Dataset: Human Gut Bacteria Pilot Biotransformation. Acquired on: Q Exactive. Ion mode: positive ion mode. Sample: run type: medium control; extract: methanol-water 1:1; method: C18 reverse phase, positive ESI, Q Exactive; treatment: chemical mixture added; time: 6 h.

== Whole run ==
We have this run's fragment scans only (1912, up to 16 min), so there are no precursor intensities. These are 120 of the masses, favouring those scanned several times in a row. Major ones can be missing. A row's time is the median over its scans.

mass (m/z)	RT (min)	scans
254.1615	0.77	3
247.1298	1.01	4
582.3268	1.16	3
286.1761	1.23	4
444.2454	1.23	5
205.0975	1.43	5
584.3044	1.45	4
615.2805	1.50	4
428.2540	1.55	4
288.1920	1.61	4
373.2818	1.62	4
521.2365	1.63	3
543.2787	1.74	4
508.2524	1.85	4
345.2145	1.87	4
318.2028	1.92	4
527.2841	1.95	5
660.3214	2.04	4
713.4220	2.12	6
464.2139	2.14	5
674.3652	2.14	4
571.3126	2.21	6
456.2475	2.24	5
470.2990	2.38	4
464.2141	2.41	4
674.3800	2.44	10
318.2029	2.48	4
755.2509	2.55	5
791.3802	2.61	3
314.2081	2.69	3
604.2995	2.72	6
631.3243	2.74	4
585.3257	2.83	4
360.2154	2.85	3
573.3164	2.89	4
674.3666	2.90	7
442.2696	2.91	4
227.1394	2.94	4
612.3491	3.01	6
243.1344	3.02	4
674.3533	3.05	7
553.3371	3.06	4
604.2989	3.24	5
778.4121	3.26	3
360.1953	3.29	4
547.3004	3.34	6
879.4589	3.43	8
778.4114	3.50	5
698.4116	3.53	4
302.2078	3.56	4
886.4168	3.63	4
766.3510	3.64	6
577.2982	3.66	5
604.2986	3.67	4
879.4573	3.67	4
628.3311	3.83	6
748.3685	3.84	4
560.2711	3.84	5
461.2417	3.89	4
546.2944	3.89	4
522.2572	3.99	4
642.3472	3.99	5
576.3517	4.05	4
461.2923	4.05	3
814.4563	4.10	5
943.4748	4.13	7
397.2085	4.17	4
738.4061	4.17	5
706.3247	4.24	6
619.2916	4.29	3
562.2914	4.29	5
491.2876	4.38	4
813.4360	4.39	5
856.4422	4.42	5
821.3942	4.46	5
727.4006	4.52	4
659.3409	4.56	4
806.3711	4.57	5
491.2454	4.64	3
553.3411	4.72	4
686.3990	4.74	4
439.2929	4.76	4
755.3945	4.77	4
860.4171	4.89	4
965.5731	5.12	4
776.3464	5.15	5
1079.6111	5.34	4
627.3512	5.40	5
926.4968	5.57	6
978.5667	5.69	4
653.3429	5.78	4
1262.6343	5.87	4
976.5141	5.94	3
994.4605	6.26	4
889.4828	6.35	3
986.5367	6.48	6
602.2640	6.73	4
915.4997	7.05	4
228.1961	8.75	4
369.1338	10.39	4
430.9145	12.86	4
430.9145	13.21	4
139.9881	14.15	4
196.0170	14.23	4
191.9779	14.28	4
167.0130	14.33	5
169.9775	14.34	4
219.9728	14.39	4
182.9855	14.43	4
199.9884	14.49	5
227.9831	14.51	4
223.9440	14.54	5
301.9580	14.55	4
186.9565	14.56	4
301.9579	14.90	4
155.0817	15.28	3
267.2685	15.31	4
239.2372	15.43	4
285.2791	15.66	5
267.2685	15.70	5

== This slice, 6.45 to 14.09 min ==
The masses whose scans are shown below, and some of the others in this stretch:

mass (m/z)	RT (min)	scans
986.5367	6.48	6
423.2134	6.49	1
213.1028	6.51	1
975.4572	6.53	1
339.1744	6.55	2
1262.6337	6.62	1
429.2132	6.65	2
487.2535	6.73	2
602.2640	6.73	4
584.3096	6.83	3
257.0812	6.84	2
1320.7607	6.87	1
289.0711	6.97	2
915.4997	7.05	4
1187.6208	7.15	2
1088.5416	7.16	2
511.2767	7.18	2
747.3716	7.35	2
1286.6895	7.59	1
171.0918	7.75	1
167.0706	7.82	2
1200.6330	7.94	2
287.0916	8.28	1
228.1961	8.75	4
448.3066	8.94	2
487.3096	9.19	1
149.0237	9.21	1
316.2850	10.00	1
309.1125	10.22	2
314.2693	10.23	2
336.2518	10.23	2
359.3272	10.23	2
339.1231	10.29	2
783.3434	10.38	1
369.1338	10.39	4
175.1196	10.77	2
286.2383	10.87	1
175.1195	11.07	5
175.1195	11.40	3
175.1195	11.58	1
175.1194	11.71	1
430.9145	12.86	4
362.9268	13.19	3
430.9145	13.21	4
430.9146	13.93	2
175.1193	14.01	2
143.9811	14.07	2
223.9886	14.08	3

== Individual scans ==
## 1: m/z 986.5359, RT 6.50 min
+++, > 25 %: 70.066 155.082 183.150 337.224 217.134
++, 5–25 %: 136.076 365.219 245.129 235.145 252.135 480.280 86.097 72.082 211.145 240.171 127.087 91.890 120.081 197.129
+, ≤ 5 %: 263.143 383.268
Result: [M+H]+ of C51H71N9O11; a weak lead is CCC(C)C(NC(=O)C1CCCN1C(=O)CNC(=O)C1CCCN1C(=O)C(Cc1ccccc1)NC(=O)C1CCCN1C(=O)C(Cc1ccc(O)cc1)NC(=O)C(N)C(C)C)C(=O)N1CCCC1C(=O)O or something close to it. Estimated probability 0.52.
Peak assignments:
- 263.143 C19H19O+
- 252.135 C12H18N3O3+
- 245.129 C14H17N2O2+
- 240.171 C12H22N3O2+
- 235.145 C13H19N2O2+
- 217.134 C13H17N2O+
- 211.145 C11H19N2O2+
- 197.129 C10H17N2O2+
- 183.150 C10H19N2O+
- 155.082 C7H11N2O2+
- 136.076 C8H10NO+
- 127.087 C6H11N2O+
- 120.081 C8H10N+
- 86.097 C5H12N+
- 72.082 C4H10N+
- 70.066 C4H8N+
Chance of each structure for C51H71N9O11 [M+H]+:
- CCC(C)C(NC(=O)C1CCCN1C(=O)CNC(=O)C1CCCN1C(=O)C(Cc1ccccc1)NC(=O)C1CCCN1C(=O)C(Cc1ccc(O)cc1)NC(=O)C(N)C(C)C)C(=O)N1CCCC1C(=O)O 0.35
- not listed 0.65

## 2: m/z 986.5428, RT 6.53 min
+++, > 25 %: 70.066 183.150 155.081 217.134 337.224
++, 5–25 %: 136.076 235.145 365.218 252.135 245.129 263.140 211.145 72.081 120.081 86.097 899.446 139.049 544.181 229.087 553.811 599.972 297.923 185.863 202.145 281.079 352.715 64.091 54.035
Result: Small ions: 136.076 C8H10NO+, 120.081 C8H10N+, 86.097 C5H12N+, 72.081 C4H10N+, 70.066 C4H8N+. Commonly read as 136.076 (tyrosine immonium), 70.066 (proline immonium), though other structures fit.

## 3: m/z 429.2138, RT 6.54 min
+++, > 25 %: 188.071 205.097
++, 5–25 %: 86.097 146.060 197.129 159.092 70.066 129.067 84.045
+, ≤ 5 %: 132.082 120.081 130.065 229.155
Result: C22H29N4O5+; most likely C22H28N4O5 as [M+H]+. No structure assigned. Estimated probability 0.82.
Peak assignments:
- 205.097 C11H13N2O2+
- 197.129 C10H17N2O2+
- 188.071 C11H10NO2+
- 159.092 C10H11N2+
- 146.060 C9H8NO+
- 132.082 C9H10N+
- 129.067 C5H9N2O2+
- 120.081 C8H10N+
- 86.097 C5H12N+
- 84.045 C4H6NO+
- 70.066 C4H8N+
Chance of each structure for C22H28N4O5 [M+H]+:
- CCC(C)C(NC(=O)C1CCC(=O)N1)C(=O)NC(Cc1c[nH]c2ccccc12)C(=O)O (in silico) 0.14
- not listed 0.86

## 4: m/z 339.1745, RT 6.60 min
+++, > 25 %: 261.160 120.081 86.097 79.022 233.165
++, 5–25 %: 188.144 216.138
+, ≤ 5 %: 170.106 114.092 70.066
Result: Tentative formulas, best first: C17H27N2O3S+ 0.83. The first would be C17H26N2O3S as [M+H]+. Under C17H27N2O3S+: fragments: 261.160 C15H21N2O2+, 233.165 C14H21N2O+, 216.138 C14H18NO+, 188.144 C13H18N+, 120.081 C8H10N+, 86.097 C5H12N+, 79.022 C2H7OS+.

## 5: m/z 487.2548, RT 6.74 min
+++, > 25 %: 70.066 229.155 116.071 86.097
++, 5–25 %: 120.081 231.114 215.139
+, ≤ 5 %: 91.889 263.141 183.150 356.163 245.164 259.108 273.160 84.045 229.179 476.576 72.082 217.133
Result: Ion formula probably C25H35N4O6+. Estimated probability 0.66.
Peak assignments:
- 231.114 C13H15N2O2+
- 229.155 C11H21N2O3+
- 215.139 C10H19N2O3+
- 120.081 C8H10N+
- 116.071 C5H10NO2+
- 86.097 C5H12N+
- 70.066 C4H8N+
Chance of each structure for C25H34N4O6 [M+H]+:
- CC(C)CC(NC(=O)C(Cc1ccccc1)NC(=O)C1CCC(=O)N1)C(=O)N1CCCC1C(=O)O (in silico) 0.14
- not listed 0.86

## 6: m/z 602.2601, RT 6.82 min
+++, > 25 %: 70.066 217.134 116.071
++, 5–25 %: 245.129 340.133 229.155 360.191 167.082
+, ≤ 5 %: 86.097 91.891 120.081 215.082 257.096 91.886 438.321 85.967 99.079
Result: Small ions: 167.082 C8H11N2O2+, 116.071 C5H10NO2+, 70.066 C4H8N+. Commonly read as 70.066 (proline immonium), though other structures fit.

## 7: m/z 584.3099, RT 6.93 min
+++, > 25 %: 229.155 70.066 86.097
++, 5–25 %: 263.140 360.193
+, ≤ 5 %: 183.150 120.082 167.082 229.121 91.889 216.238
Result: Ion formula probably C30H42N5O7+. A better scan would help confirm this. Estimated probability 0.59.
Peak assignments:
- 360.193 C19H26N3O4+
- 263.140 C14H19N2O3+
- 229.155 C11H21N2O3+
- 183.150 C10H19N2O+
- 86.097 C5H12N+
- 70.066 C4H8N+

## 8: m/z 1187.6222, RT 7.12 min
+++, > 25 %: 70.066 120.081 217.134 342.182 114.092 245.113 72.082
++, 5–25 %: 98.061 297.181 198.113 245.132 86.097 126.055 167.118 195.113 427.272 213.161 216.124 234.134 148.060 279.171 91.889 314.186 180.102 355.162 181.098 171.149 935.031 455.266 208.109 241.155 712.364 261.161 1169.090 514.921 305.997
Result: Small ions: 126.055 C6H8NO2+, 120.081 C8H10N+, 114.092 C6H12NO+, 98.061 C5H8NO+, 86.097 C5H12N+, 72.082 C4H10N+. Commonly read as 120.081 (phenylalanine immonium), 86.097 (leucine or isoleucine immonium), though other structures fit.

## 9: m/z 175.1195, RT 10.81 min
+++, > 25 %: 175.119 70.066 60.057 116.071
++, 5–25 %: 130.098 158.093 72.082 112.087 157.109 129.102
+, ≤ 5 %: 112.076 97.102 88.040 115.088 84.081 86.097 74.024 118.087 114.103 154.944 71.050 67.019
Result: Neutral formula C6H14N4O2 ([M+H]+); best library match Arginine, SMILES N=C(N)NCCCC(N)C(=O)O.
Peak assignments:
- 175.119 C6H15N4O2+ (precursor)
- 158.093 C6H12N3O2+ (NH3 lost)
- 157.109 C6H13N4O+ (H2O lost)
- 130.098 C5H12N3O+ (CH3NO lost)
- 116.071 C5H10NO2+ (piece *CCCC(N)C(=O)O)
- 115.088 C5H11N2O+ (CH4N2O lost)
- 114.103 C5H12N3+ (CH3NO2 lost)
- 112.087 C5H10N3+ (CH5NO2 lost)
- 72.082 C4H10N+
- 70.066 C4H8N+

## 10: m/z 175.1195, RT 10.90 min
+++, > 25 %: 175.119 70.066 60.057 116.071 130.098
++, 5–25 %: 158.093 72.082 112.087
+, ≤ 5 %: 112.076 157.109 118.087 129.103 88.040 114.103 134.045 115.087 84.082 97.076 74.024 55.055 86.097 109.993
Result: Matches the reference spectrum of Arginine. Formula C6H14N4O2, ion [M+H]+, structure N=C(N)NCCCC(N)C(=O)O. Stereochemistry is not determined. (Organic acids and derivatives > Carboxylic acids and derivatives).
Peak assignments:
- 175.119 C6H15N4O2+ (precursor)
- 158.093 C6H12N3O2+ (NH3 lost)
- 157.109 C6H13N4O+ (H2O lost)
- 130.098 C5H12N3O+ (CH3NO lost)
- 116.071 C5H10NO2+ (piece *CCCC(N)C(=O)O)
- 115.087 C5H11N2O+ (CH4N2O lost)
- 114.103 C5H12N3+ (CH3NO2 lost)
- 112.087 C5H10N3+ (CH5NO2 lost)
- 72.082 C4H10N+
- 70.066 C4H8N+

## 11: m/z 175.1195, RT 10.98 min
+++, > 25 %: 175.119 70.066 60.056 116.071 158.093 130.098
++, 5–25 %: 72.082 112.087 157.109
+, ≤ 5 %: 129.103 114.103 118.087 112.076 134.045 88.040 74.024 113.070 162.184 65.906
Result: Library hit: Arginine; C6H14N4O2; [M+H]+; N=C(N)NCCCC(N)C(=O)O. Stereochemistry is not determined.
Peak assignments:
- 175.119 C6H15N4O2+ (precursor)
- 158.093 C6H12N3O2+ (NH3 lost)
- 157.109 C6H13N4O+ (H2O lost)
- 130.098 C5H12N3O+ (CH3NO lost)
- 116.071 C5H10NO2+ (piece *CCCC(N)C(=O)O)
- 114.103 C5H12N3+ (CH3NO2 lost)
- 112.087 C5H10N3+ (CH5NO2 lost)
- 72.082 C4H10N+
- 70.066 C4H8N+

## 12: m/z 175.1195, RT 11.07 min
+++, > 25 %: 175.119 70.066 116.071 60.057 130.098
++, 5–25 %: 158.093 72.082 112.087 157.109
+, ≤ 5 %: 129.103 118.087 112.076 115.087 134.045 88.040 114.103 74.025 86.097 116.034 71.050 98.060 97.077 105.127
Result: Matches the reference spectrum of Arginine. Formula C6H14N4O2, ion [M+H]+, structure C(CCC(N)C(=O)O)NC(=N)N. Belongs to Carboxylic acids and derivatives.
Peak assignments:
- 175.119 C6H15N4O2+ (precursor)
- 158.093 C6H12N3O2+ (NH3 lost)
- 157.109 C6H13N4O+ (H2O lost)
- 130.098 C5H12N3O+ (CH3NO lost)
- 116.071 C5H10NO2+ (piece *CCCC(N)C(=O)O)
- 115.087 C5H11N2O+ (CH4N2O lost)
- 114.103 C5H12N3+ (CH3NO2 lost)
- 112.087 C5H10N3+ (CH5NO2 lost)
- 72.082 C4H10N+
- 70.066 C4H8N+

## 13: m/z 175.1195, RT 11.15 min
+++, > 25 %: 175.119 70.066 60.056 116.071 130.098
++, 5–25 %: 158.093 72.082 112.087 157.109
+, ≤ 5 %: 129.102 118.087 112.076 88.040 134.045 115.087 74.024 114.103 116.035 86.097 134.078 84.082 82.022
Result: Putatively Arginine (C6H14N4O2, [M+H]+): N=C(N)NCCCC(N)C(=O)O No standard was run, so an isomer is possible. Belongs to Organic acids and derivatives / Carboxylic acids and derivatives.
Peak assignments:
- 175.119 C6H15N4O2+ (precursor)
- 158.093 C6H12N3O2+ (NH3 lost)
- 157.109 C6H13N4O+ (H2O lost)
- 130.098 C5H12N3O+ (CH3NO lost)
- 116.071 C5H10NO2+ (piece *CCCC(N)C(=O)O)
- 115.087 C5H11N2O+ (CH4N2O lost)
- 114.103 C5H12N3+ (CH3NO2 lost)
- 112.087 C5H10N3+ (CH5NO2 lost)
- 72.082 C4H10N+
- 70.066 C4H8N+

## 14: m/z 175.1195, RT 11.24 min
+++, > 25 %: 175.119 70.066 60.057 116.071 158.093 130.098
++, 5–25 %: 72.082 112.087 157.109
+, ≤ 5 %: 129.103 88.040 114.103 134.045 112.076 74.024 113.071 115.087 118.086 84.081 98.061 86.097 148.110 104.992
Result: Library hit: Arginine; C6H14N4O2; [M+H]+; N=C(N)NCCCC(N)C(=O)O. Isomers are not excluded. Belongs to Carboxylic acids and derivatives.
Peak assignments:
- 175.119 C6H15N4O2+ (precursor)
- 158.093 C6H12N3O2+ (NH3 lost)
- 157.109 C6H13N4O+ (H2O lost)
- 130.098 C5H12N3O+ (CH3NO lost)
- 116.071 C5H10NO2+ (piece *CCCC(N)C(=O)O)
- 115.087 C5H11N2O+ (CH4N2O lost)
- 114.103 C5H12N3+ (CH3NO2 lost)
- 113.071 C5H9N2O+ (CH6N2O lost)
- 112.087 C5H10N3+ (CH5NO2 lost)
- 72.082 C4H10N+
- 70.066 C4H8N+

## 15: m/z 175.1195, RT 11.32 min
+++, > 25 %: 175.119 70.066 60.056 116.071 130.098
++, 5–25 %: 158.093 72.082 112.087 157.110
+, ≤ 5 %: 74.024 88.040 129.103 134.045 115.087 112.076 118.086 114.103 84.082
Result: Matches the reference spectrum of Arginine. Formula C6H14N4O2, ion [M+H]+, structure N=C(N)NCCCC(N)C(=O)O.
Peak assignments:
- 175.119 C6H15N4O2+ (precursor)
- 158.093 C6H12N3O2+ (NH3 lost)
- 157.110 C6H13N4O+ (H2O lost)
- 130.098 C5H12N3O+ (CH3NO lost)
- 116.071 C5H10NO2+ (piece *CCCC(N)C(=O)O)
- 115.087 C5H11N2O+ (CH4N2O lost)
- 114.103 C5H12N3+ (CH3NO2 lost)
- 112.087 C5H10N3+ (CH5NO2 lost)
- 72.082 C4H10N+
- 70.066 C4H8N+

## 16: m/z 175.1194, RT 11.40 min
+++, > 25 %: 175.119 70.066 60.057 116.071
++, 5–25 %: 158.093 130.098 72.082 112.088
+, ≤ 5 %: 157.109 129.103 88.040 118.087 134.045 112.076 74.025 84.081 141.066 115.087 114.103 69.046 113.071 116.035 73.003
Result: [M+H]+ of Arginine (C6H14N4O2); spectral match. N=C(N)NCCCC(N)C(=O)O.
Peak assignments:
- 175.119 C6H15N4O2+ (precursor)
- 158.093 C6H12N3O2+ (NH3 lost)
- 157.109 C6H13N4O+ (H2O lost)
- 130.098 C5H12N3O+ (CH3NO lost)
- 116.071 C5H10NO2+ (piece *CCCC(N)C(=O)O)
- 115.087 C5H11N2O+ (CH4N2O lost)
- 114.103 C5H12N3+ (CH3NO2 lost)
- 113.071 C5H9N2O+ (CH6N2O lost)
- 112.088 C5H10N3+ (CH5NO2 lost)
- 72.082 C4H10N+
- 70.066 C4H8N+

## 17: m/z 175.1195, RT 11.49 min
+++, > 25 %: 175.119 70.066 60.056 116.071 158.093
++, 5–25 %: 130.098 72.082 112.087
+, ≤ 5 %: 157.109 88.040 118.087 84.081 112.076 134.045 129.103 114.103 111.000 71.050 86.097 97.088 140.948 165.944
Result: [M+H]+ of Arginine (C6H14N4O2); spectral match. N=C(N)NCCCC(N)C(=O)O.
Peak assignments:
- 175.119 C6H15N4O2+ (precursor)
- 158.093 C6H12N3O2+ (NH3 lost)
- 157.109 C6H13N4O+ (H2O lost)
- 130.098 C5H12N3O+ (CH3NO lost)
- 116.071 C5H10NO2+ (piece *CCCC(N)C(=O)O)
- 114.103 C5H12N3+ (CH3NO2 lost)
- 112.087 C5H10N3+ (CH5NO2 lost)
- 72.082 C4H10N+
- 70.066 C4H8N+

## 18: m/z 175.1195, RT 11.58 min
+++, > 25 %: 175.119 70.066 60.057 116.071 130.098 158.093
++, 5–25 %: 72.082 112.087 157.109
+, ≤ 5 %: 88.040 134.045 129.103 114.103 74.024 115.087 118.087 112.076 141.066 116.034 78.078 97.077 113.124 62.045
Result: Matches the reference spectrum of Arginine. Formula C6H14N4O2, ion [M+H]+, structure N=C(N)NCCCC(N)C(=O)O. Class: Organic acids and derivatives / Carboxylic acids and derivatives.
Peak assignments:
- 175.119 C6H15N4O2+ (precursor)
- 158.093 C6H12N3O2+ (NH3 lost)
- 157.109 C6H13N4O+ (H2O lost)
- 130.098 C5H12N3O+ (CH3NO lost)
- 116.071 C5H10NO2+ (piece *CCCC(N)C(=O)O)
- 115.087 C5H11N2O+ (CH4N2O lost)
- 114.103 C5H12N3+ (CH3NO2 lost)
- 112.087 C5H10N3+ (CH5NO2 lost)
- 72.082 C4H10N+
- 70.066 C4H8N+

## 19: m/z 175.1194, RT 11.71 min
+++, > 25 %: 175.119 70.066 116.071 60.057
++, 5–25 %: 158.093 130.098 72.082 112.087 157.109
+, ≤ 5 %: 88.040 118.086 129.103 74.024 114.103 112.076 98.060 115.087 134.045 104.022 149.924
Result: Putatively Arginine (C6H14N4O2, [M+H]+): N=C(N)NCCCC(N)C(=O)O Stereochemistry is not determined.
Peak assignments:
- 175.119 C6H15N4O2+ (precursor)
- 158.093 C6H12N3O2+ (NH3 lost)
- 157.109 C6H13N4O+ (H2O lost)
- 130.098 C5H12N3O+ (CH3NO lost)
- 116.071 C5H10NO2+ (piece *CCCC(N)C(=O)O)
- 115.087 C5H11N2O+ (CH4N2O lost)
- 114.103 C5H12N3+ (CH3NO2 lost)
- 112.087 C5H10N3+ (CH5NO2 lost)
- 72.082 C4H10N+
- 70.066 C4H8N+

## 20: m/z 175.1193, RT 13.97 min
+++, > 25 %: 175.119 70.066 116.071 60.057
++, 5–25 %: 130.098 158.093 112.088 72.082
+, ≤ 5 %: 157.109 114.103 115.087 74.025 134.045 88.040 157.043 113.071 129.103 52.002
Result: Neutral formula C6H14N4O2 ([M+H]+); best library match Arginine, SMILES C(=N)(N)NCCCC(N)C(=O)O. Stereochemistry is not determined. Class: Carboxylic acids and derivatives.
Peak assignments:
- 175.119 C6H15N4O2+ (precursor)
- 158.093 C6H12N3O2+ (NH3 lost)
- 157.109 C6H13N4O+ (H2O lost)
- 130.098 C5H12N3O+ (CH3NO lost)
- 116.071 C5H10NO2+ (piece *CCCC(N)C(=O)O)
- 115.087 C5H11N2O+ (CH4N2O lost)
- 114.103 C5H12N3+ (CH3NO2 lost)
- 113.071 C5H9N2O+ (CH6N2O lost)
- 112.088 C5H10N3+ (CH5NO2 lost)
- 72.082 C4H10N+
- 70.066 C4H8N+

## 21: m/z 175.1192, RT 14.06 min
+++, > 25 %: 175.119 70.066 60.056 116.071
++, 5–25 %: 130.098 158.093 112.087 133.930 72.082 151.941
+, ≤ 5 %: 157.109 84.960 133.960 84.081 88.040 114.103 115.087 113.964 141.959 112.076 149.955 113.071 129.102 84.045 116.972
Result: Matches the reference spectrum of Arginine. Formula C6H14N4O2, ion [M+H]+, structure N=C(N)NCCCC(N)C(=O)O.
Peak assignments:
- 175.119 C6H15N4O2+ (precursor)
- 158.093 C6H12N3O2+ (NH3 lost)
- 157.109 C6H13N4O+ (H2O lost)
- 130.098 C5H12N3O+ (CH3NO lost)
- 116.071 C5H10NO2+ (piece *CCCC(N)C(=O)O)
- 115.087 C5H11N2O+ (CH4N2O lost)
- 114.103 C5H12N3+ (CH3NO2 lost)
- 113.071 C5H9N2O+ (CH6N2O lost)
- 112.087 C5H10N3+ (CH5NO2 lost)
- 72.082 C4H10N+
- 70.066 C4H8N+

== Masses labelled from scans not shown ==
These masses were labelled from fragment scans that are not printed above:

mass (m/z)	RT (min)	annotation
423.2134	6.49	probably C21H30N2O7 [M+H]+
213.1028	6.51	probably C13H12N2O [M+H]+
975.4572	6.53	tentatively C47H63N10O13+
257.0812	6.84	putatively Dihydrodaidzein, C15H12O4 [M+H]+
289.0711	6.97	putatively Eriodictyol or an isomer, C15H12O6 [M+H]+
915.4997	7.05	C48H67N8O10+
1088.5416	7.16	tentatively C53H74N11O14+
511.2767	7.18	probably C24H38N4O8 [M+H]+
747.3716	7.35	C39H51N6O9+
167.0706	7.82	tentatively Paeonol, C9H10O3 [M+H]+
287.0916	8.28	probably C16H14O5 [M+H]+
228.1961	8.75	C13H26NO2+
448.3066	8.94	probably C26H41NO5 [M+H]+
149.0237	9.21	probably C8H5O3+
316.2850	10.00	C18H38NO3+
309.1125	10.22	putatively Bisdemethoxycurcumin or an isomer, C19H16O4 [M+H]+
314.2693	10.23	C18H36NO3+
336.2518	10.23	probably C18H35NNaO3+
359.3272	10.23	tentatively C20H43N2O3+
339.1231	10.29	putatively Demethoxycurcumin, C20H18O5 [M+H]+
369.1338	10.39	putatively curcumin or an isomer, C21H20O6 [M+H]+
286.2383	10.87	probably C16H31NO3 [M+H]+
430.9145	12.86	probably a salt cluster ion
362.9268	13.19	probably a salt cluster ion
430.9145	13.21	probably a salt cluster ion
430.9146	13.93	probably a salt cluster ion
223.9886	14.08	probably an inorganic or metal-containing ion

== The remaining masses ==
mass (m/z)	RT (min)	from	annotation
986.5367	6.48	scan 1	tentatively CCC(C)C(NC(=O)C1CCCN1C(=O)CNC(=O)C1CCCN1C(=O)C(Cc1ccccc1)NC(=O)C1CCCN1C(=O)C(Cc1ccc(O)cc1)NC(=O)C(N)C(C)C)C(=O)N1CCCC1C(=O)O or an isomer, C51H71N9O11 [M+H]+
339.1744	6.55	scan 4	unassigned
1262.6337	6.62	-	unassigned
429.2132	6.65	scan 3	probably C22H28N4O5 [M+H]+
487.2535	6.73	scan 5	tentatively C25H35N4O6+
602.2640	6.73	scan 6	unassigned
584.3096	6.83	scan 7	tentatively C30H42N5O7+
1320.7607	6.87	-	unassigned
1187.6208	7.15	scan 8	unassigned
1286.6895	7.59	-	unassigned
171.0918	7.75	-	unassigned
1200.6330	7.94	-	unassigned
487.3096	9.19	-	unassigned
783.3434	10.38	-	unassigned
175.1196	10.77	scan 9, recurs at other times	putatively Arginine, C6H14N4O2 [M+H]+ (perhaps background, or a peak's tail)
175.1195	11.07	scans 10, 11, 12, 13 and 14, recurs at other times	putatively Arginine, C6H14N4O2 [M+H]+ (perhaps background, or a peak's tail)
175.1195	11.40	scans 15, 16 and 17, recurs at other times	putatively Arginine, C6H14N4O2 [M+H]+ (perhaps background, or a peak's tail)
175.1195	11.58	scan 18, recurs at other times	putatively Arginine, C6H14N4O2 [M+H]+ (perhaps background, or a peak's tail)
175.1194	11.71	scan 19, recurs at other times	putatively Arginine, C6H14N4O2 [M+H]+ (perhaps background, or a peak's tail)
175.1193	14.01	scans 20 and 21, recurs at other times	putatively Arginine, C6H14N4O2 [M+H]+ (perhaps background, or a peak's tail)
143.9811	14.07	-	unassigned